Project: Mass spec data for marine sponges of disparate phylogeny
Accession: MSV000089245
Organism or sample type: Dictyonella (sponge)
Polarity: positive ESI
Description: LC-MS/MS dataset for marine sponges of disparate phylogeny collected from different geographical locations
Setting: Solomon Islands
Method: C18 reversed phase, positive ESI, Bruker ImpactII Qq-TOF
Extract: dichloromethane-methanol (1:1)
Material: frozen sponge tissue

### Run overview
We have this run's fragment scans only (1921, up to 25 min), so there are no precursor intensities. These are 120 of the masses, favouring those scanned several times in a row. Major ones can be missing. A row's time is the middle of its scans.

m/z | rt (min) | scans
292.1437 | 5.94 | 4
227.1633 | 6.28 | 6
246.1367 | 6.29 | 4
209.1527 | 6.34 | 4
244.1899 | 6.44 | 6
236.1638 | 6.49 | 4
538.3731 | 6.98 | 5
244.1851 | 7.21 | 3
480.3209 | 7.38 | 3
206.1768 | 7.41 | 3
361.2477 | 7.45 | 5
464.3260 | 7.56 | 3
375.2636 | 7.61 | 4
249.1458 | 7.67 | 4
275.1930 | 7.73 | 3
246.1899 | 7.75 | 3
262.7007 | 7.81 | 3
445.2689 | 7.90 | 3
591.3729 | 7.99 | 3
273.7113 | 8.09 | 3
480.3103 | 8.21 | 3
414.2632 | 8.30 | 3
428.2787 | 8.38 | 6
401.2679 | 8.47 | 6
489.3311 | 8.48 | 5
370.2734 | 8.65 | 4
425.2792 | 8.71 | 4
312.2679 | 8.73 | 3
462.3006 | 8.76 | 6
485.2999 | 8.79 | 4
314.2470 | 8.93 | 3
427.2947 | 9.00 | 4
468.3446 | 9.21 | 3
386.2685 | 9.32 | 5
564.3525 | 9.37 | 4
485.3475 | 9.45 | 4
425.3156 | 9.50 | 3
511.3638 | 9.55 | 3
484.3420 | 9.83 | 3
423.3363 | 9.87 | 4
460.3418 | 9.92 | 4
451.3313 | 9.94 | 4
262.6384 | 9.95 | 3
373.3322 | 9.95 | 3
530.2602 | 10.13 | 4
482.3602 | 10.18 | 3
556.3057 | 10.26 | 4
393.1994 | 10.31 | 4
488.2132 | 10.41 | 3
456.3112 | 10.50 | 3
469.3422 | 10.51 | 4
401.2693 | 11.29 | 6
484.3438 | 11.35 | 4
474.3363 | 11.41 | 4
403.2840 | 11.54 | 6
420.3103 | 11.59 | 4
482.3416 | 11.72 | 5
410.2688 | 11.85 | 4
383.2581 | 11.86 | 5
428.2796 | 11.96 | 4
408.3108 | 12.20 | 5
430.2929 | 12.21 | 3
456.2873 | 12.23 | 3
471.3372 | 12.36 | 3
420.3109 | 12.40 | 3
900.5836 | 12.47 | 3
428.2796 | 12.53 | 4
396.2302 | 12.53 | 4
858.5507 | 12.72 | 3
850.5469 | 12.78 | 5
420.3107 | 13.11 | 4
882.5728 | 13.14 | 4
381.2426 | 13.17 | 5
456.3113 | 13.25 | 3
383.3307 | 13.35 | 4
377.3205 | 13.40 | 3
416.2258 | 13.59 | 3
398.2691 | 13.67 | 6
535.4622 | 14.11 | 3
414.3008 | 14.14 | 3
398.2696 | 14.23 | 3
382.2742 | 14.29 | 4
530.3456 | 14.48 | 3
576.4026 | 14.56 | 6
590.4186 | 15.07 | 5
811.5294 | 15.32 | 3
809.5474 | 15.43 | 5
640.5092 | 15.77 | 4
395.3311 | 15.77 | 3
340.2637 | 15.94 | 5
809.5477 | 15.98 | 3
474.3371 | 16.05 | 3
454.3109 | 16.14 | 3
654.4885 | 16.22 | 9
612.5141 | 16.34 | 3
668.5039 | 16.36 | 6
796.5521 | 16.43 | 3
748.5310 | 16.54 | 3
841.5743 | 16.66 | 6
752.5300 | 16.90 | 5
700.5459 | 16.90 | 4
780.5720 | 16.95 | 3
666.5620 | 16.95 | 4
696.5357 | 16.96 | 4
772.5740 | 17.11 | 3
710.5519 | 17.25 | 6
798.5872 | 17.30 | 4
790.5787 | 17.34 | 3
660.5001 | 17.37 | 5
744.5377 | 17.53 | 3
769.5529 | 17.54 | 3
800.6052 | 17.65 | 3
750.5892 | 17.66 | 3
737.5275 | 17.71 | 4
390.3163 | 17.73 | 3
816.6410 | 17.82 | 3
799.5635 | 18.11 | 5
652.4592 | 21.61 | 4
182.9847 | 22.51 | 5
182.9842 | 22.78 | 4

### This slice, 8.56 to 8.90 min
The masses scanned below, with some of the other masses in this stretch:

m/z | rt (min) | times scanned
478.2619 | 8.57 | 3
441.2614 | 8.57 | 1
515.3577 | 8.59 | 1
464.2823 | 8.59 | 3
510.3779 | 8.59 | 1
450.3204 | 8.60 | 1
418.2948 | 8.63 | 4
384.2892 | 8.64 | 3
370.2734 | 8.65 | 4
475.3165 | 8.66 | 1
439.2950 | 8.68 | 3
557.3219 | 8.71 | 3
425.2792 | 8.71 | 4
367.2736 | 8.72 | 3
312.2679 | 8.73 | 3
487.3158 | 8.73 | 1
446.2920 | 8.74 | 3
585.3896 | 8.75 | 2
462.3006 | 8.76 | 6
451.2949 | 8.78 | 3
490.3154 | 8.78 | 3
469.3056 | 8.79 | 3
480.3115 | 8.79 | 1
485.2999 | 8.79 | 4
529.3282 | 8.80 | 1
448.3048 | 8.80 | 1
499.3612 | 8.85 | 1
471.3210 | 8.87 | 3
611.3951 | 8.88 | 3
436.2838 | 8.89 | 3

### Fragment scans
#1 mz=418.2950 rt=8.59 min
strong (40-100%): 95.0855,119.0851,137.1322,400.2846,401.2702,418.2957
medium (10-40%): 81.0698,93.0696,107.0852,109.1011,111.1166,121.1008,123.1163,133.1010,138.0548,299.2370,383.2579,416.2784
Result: The ion is C25H40NO4+.
Annotated peaks: 81.0698 C6H9+; 93.0696 C7H9+; 95.0855 C7H11+; 107.0852 C8H11+; 109.1011 C8H13+; 111.1166 C8H15+; 119.0851 C9H11+; 133.1010 C10H13+; 138.0548 C7H8NO2+; 299.2370 C21H31O+; 383.2579 C25H35O3+; 400.2846 C25H38NO3+; 401.2702 C25H37O4+; 418.2957 C25H40NO4+ precursor

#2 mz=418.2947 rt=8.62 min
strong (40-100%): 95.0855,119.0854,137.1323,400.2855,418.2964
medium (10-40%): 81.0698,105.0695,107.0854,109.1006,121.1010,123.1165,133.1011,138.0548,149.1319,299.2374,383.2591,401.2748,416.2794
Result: The ion is C25H40NO4+.
Annotated peaks: 81.0698 C6H9+; 95.0855 C7H11+; 105.0695 C8H9+; 107.0854 C8H11+; 109.1006 C8H13+; 119.0854 C9H11+; 133.1011 C10H13+; 138.0548 C7H8NO2+; 149.1319 C11H17+; 299.2374 C21H31O+; 383.2591 C25H35O3+; 400.2855 C25H38NO3+; 418.2964 C25H40NO4+ precursor

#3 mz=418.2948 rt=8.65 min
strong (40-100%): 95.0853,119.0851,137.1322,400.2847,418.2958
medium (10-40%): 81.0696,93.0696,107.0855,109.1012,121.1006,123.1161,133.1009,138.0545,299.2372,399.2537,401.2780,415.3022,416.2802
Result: The ion is C25H40NO4+.
Annotated peaks: 81.0696 C6H9+; 93.0696 C7H9+; 95.0853 C7H11+; 107.0855 C8H11+; 109.1012 C8H13+; 119.0851 C9H11+; 133.1009 C10H13+; 138.0545 C7H8NO2+; 299.2372 C21H31O+; 400.2847 C25H38NO3+; 418.2958 C25H40NO4+ precursor

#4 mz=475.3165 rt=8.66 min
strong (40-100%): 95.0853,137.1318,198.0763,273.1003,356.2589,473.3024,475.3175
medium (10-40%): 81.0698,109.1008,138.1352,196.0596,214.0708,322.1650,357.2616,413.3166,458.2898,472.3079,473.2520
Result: Best ion formula, uncertain: C27H43N2O5+.
Candidates for C27H42N2O5 [M+H]+, with the chance of each: 0.18 CCC(C)C1CCC2C3C4CC5CC(CCC5(C)C3CCC12C)OCCOC(=O)N=NC(=O)O4; 0.82 not listed
Annotated peaks: 81.0698 C6H9+; 95.0853 C7H11+; 109.1008 C8H13+; 196.0596 C9H10NO4+; 198.0763 C9H12NO4+; 214.0708 C9H12NO5+; 322.1650 C17H24NO5+; 356.2589 C23H34NO2+; 413.3166 C26H41N2O2+; 458.2898 C27H40NO5+; 475.3175 C27H43N2O5+ precursor

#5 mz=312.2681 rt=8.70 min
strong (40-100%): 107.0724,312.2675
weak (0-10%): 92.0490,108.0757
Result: The ion is C22H34N+.

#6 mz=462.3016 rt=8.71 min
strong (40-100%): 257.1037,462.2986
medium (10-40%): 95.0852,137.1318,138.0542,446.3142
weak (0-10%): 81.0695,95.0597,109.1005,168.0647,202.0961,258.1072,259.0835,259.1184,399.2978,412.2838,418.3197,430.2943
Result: By mass alone: 95.0852 C7H11+, 81.0695 C6H9+.

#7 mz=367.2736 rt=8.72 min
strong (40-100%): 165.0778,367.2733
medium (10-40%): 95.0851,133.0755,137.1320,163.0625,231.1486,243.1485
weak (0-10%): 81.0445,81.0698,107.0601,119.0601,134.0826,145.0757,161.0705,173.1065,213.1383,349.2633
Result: Best ion formula, uncertain: C24H35N2O+.

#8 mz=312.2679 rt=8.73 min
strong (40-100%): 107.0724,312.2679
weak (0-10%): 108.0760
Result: Ion C22H34N+, likely [M+H]+ of C22H33N; structure open.

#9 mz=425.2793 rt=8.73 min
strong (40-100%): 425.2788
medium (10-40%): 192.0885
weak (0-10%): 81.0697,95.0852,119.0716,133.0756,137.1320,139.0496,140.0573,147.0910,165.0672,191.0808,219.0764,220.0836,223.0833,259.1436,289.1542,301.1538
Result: Best ion formula, uncertain: C26H37N2O3+. This scan alone may not settle the call.
Annotated peaks: 81.0697 C6H9+; 95.0852 C7H11+; 133.0756 C8H9N2+; 139.0496 C6H7N2O2+; 147.0910 C9H11N2+; 191.0808 C10H11N2O2+; 219.0764 C11H11N2O3+; 259.1436 C15H19N2O2+; 289.1542 C16H21N2O3+; 301.1538 C17H21N2O3+; 425.2788 C26H37N2O3+ precursor

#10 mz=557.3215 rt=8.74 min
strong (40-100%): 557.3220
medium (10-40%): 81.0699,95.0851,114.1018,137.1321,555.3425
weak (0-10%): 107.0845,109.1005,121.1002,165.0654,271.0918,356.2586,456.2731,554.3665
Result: By mass alone: 114.1018 C5H12N3+, 95.0851 C7H11+, 81.0699 C6H9+.

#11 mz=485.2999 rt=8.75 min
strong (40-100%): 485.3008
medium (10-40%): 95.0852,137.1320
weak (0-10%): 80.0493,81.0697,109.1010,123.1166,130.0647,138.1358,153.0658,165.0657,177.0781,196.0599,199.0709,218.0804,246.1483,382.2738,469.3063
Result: By mass alone: 130.0647 C9H8N+, 109.1010 C8H13+, 95.0852 C7H11+, 81.0697 C6H9+, 80.0493 C5H6N+. Ranked ion formulas (unconfirmed): C28H41N2O5+, score 0.18.

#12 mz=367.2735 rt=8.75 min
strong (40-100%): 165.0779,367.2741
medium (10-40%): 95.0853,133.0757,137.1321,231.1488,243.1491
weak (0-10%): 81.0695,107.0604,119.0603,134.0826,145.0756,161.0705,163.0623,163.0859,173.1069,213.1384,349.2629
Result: Best ion formula, uncertain: C24H35N2O+.

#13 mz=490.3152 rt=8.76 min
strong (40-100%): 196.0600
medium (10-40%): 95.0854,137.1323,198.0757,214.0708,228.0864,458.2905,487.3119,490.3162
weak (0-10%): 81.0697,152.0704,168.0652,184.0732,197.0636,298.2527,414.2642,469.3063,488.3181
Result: Best ion formula, uncertain: C28H44NO6+.
Annotated peaks: 81.0697 C6H9+; 95.0854 C7H11+; 152.0704 C8H10NO2+; 168.0652 C8H10NO3+; 196.0600 C9H10NO4+; 198.0757 C9H12NO4+; 214.0708 C9H12NO5+; 228.0864 C10H14NO5+; 298.2527 C21H32N+; 414.2642 C25H36NO4+; 458.2905 C27H40NO5+; 490.3162 C28H44NO6+ precursor

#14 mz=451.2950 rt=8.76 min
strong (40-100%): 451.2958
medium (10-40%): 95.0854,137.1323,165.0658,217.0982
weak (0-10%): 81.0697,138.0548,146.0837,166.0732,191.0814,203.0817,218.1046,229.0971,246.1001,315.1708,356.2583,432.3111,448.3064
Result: By mass alone: 95.0854 C7H11+, 81.0697 C6H9+. Ranked ion formulas (unconfirmed): C28H39N2O3+, score 0.17.

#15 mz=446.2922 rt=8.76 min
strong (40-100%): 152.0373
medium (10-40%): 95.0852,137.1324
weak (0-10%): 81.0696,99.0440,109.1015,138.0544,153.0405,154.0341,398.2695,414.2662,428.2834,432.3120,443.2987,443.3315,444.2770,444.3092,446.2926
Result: Ranked ion formulas (unconfirmed): C23H44NO5S+, score 0.61. If right, neutral C23H43NO5S, [M+H]+. Assuming C23H44NO5S+: fragments: 428.2834 C23H42NO4S+, 398.2695 C22H40NO3S+, 152.0373 C4H10NO3S+, 138.0544 C7H8NO2+, 109.1015 C8H13+, 95.0852 C7H11+, 81.0696 C6H9+.

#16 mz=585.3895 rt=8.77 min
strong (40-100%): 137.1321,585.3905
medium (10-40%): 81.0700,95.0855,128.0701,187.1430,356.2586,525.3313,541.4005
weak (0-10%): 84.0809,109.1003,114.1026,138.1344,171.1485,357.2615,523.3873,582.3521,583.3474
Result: Precursor loses CO2 to 541.4005. By mass alone: 95.0855 C7H11+, 84.0809 C5H10N+, 81.0700 C6H9+. Ranked ion formulas (unconfirmed): C34H53N2O6+, score 0.14.

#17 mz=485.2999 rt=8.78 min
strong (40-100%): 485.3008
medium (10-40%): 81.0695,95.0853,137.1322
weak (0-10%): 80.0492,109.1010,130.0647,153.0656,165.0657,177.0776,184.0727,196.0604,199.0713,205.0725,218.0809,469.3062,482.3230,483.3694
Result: By mass alone: 130.0647 C9H8N+, 109.1010 C8H13+, 95.0853 C7H11+, 81.0695 C6H9+, 80.0492 C5H6N+. Ranked ion formulas (unconfirmed): C28H41N2O5+, score 0.14.

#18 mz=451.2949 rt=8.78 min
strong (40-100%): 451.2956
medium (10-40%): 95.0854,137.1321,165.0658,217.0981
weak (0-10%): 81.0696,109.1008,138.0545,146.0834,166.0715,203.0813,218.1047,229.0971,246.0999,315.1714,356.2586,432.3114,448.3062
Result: By mass alone: 109.1008 C8H13+, 95.0854 C7H11+, 81.0696 C6H9+. Ranked ion formulas (unconfirmed): C28H39N2O3+, score 0.18.

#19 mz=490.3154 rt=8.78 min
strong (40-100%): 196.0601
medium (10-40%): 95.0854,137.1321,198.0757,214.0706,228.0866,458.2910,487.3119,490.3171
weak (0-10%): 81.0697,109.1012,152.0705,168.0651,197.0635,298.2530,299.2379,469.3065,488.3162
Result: Best ion formula, uncertain: C28H44NO6+.
Annotated peaks: 81.0697 C6H9+; 95.0854 C7H11+; 109.1012 C8H13+; 152.0705 C8H10NO2+; 168.0651 C8H10NO3+; 196.0601 C9H10NO4+; 198.0757 C9H12NO4+; 214.0706 C9H12NO5+; 228.0866 C10H14NO5+; 298.2530 C21H32N+; 299.2379 C21H31O+; 458.2910 C27H40NO5+; 490.3171 C28H44NO6+ precursor

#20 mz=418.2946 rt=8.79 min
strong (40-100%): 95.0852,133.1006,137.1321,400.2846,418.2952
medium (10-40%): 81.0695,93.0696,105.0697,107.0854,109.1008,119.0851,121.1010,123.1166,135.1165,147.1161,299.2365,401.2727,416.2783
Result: The ion is C25H40NO4+.
Annotated peaks: 81.0695 C6H9+; 93.0696 C7H9+; 95.0852 C7H11+; 105.0697 C8H9+; 107.0854 C8H11+; 109.1008 C8H13+; 119.0851 C9H11+; 133.1006 C10H13+; 135.1165 C10H15+; 147.1161 C11H15+; 299.2365 C21H31O+; 400.2846 C25H38NO3+; 418.2952 C25H40NO4+ precursor

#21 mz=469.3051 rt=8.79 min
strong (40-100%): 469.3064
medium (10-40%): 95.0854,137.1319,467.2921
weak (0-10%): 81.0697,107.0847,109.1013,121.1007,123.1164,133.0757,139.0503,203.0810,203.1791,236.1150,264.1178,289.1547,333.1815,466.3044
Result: Best ion formula, uncertain: C28H41N2O4+. This ion alone may not settle the call.
Annotated peaks: 81.0697 C6H9+; 95.0854 C7H11+; 107.0847 C8H11+; 109.1013 C8H13+; 133.0757 C8H9N2+; 139.0503 C6H7N2O2+; 203.0810 C11H11N2O2+; 203.1791 C15H23+; 289.1547 C16H21N2O3+; 333.1815 C18H25N2O4+; 469.3064 C28H41N2O4+ precursor

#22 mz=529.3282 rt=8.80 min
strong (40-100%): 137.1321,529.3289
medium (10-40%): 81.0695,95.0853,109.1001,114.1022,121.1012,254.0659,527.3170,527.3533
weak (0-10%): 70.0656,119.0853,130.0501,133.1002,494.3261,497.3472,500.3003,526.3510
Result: By mass alone: 130.0501 C5H8NO3+, 119.0853 C9H11+, 95.0853 C7H11+, 81.0695 C6H9+, 70.0656 C4H8N+. Commonly read as 70.0656 (proline immonium), though other structures fit.

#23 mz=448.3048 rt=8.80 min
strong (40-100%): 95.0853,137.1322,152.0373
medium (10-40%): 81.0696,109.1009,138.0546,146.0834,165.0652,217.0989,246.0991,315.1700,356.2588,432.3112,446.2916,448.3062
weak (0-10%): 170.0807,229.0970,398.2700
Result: Best ion formula, uncertain: C26H42NO5+.

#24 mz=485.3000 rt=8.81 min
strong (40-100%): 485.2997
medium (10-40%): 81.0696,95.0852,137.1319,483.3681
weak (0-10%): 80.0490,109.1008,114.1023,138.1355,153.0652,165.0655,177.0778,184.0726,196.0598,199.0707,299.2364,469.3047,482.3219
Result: By mass alone: 109.1008 C8H13+, 95.0852 C7H11+, 81.0696 C6H9+.

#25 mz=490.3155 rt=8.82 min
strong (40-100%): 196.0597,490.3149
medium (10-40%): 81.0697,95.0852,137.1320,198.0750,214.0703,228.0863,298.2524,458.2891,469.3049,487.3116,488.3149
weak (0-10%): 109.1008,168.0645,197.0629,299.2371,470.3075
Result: Best ion formula, uncertain: C28H44NO6+.
Annotated peaks: 81.0697 C6H9+; 95.0852 C7H11+; 109.1008 C8H13+; 168.0645 C8H10NO3+; 196.0597 C9H10NO4+; 198.0750 C9H12NO4+; 214.0703 C9H12NO5+; 228.0863 C10H14NO5+; 298.2524 C21H32N+; 299.2371 C21H31O+; 458.2891 C27H40NO5+; 490.3149 C28H44NO6+ precursor

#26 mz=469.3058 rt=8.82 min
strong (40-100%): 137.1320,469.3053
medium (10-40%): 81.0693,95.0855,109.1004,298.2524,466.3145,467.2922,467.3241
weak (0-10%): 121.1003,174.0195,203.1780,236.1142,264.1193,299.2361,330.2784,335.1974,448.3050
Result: By mass alone: 95.0855 C7H11+. Ranked ion formulas (unconfirmed): C28H41N2O4+, score 0.18.

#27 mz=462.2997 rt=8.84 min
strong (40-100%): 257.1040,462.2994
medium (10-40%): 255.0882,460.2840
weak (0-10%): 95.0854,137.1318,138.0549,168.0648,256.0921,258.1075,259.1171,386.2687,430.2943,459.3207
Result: Ranked ion formulas (unconfirmed): C23H45NO6P+, score 0.12.

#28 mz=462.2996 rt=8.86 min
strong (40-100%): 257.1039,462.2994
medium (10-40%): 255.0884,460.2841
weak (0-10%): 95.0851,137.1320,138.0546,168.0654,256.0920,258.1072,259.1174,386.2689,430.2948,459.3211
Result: Ranked ion formulas (unconfirmed): C23H45NO6P+, score 0.13.

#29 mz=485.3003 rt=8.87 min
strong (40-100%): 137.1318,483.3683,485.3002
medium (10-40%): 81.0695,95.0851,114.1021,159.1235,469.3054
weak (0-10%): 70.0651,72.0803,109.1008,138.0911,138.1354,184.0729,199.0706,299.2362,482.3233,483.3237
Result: By mass alone: 109.1008 C8H13+, 95.0851 C7H11+, 81.0695 C6H9+.

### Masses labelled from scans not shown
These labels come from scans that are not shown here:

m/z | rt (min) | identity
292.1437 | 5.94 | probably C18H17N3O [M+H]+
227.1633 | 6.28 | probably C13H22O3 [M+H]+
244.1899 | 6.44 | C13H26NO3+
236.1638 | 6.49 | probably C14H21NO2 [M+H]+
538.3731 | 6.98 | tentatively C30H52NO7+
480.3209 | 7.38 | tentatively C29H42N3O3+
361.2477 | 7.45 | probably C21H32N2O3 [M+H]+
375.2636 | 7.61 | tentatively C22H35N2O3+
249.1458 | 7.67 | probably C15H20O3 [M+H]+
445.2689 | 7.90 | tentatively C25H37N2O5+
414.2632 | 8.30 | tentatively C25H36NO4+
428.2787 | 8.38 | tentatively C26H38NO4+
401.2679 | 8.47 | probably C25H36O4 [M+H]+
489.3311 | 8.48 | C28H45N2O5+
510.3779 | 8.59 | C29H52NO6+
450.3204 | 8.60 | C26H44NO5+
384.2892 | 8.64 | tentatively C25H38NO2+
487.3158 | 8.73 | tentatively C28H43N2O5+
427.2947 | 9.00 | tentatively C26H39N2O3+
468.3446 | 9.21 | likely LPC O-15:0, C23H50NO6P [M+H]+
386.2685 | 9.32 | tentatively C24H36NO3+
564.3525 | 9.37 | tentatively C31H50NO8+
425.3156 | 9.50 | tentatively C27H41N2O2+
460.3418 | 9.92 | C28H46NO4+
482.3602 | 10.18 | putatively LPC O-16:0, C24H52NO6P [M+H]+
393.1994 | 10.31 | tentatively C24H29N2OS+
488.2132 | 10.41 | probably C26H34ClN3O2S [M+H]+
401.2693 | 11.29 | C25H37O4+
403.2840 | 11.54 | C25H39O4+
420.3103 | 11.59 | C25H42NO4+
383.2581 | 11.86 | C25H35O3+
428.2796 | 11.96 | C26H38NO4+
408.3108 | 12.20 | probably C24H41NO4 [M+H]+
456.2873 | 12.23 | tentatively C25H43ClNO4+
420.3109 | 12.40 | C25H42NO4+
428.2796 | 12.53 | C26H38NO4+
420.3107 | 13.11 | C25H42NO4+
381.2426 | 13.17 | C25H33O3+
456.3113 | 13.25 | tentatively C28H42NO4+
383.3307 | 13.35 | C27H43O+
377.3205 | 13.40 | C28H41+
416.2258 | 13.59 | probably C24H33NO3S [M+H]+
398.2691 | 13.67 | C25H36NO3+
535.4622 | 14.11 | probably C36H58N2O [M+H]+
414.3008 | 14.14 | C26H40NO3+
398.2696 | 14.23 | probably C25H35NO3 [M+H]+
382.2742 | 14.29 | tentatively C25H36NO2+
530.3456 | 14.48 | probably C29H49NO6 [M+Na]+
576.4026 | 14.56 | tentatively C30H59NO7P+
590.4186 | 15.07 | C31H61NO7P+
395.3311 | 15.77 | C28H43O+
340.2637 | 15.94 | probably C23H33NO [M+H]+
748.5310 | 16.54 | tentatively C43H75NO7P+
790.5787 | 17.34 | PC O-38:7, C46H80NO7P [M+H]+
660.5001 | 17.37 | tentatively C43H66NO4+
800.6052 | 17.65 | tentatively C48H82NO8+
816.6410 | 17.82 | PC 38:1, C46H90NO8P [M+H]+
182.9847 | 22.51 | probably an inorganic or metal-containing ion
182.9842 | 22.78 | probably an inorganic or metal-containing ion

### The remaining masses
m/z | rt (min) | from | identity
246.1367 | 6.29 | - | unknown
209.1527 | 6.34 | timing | probably [M+H-H2O]+ of the molecule that gives 227.1633 (C13H22O3)
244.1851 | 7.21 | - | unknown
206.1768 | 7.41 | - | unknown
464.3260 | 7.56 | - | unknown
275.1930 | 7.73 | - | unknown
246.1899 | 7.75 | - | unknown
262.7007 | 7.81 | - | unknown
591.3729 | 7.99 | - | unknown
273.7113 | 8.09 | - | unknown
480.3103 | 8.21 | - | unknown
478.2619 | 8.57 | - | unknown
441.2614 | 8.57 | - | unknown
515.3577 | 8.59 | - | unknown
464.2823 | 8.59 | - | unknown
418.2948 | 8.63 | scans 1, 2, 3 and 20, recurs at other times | C25H40NO4+ (perhaps background, or a peak's tail)
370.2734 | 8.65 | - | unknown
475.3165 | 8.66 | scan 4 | tentatively C27H43N2O5+
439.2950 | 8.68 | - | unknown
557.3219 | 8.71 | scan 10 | unknown
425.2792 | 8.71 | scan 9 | tentatively C26H37N2O3+
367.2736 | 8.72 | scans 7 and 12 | tentatively C24H35N2O+
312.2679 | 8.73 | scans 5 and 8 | probably C22H33N [M+H]+
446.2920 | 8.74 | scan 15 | unknown
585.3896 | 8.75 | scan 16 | unknown
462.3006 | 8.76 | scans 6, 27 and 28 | unknown
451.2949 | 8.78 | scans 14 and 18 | unknown
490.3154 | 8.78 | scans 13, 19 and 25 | tentatively C28H44NO6+
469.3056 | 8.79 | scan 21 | tentatively C28H41N2O4+
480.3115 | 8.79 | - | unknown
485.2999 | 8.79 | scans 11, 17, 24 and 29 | unknown
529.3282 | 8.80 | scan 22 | unknown
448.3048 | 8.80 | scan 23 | tentatively C26H42NO5+
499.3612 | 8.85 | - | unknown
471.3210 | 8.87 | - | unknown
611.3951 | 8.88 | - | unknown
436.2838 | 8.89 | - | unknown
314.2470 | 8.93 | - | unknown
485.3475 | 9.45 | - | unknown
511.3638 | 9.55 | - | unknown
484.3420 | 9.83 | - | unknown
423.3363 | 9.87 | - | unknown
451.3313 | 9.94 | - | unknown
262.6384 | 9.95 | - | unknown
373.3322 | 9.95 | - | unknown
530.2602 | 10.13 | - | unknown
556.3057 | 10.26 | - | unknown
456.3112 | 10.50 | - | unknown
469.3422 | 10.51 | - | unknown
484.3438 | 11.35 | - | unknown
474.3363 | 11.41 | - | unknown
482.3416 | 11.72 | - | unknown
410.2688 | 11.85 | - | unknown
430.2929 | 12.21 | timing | probably [M+Na]+ of the molecule that gives 408.3108 (C24H41NO4)
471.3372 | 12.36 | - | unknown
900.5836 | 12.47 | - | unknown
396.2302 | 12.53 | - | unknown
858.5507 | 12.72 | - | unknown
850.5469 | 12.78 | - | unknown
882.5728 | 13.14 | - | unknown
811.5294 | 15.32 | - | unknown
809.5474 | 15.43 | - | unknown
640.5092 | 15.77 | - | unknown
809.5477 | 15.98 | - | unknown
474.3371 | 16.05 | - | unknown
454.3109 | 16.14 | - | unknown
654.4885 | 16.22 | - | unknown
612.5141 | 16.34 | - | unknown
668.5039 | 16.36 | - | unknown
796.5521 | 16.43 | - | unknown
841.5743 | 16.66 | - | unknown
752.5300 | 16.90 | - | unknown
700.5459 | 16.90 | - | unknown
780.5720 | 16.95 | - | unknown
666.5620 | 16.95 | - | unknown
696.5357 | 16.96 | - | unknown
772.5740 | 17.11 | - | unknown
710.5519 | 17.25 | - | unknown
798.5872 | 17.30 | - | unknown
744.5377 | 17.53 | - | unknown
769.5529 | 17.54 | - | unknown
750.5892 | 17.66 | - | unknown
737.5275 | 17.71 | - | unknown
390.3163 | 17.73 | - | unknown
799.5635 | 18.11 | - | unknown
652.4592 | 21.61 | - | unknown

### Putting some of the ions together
- At 6.28 min, 2 masses probably come from one molecule, C13H22O3: 227.1633 [M+H]+ and 209.1527 [M+H-H2O]+.
- At 12.20 min, 2 masses probably come from one molecule, C24H41NO4: 408.3108 [M+H]+ and 430.2929 [M+Na]+.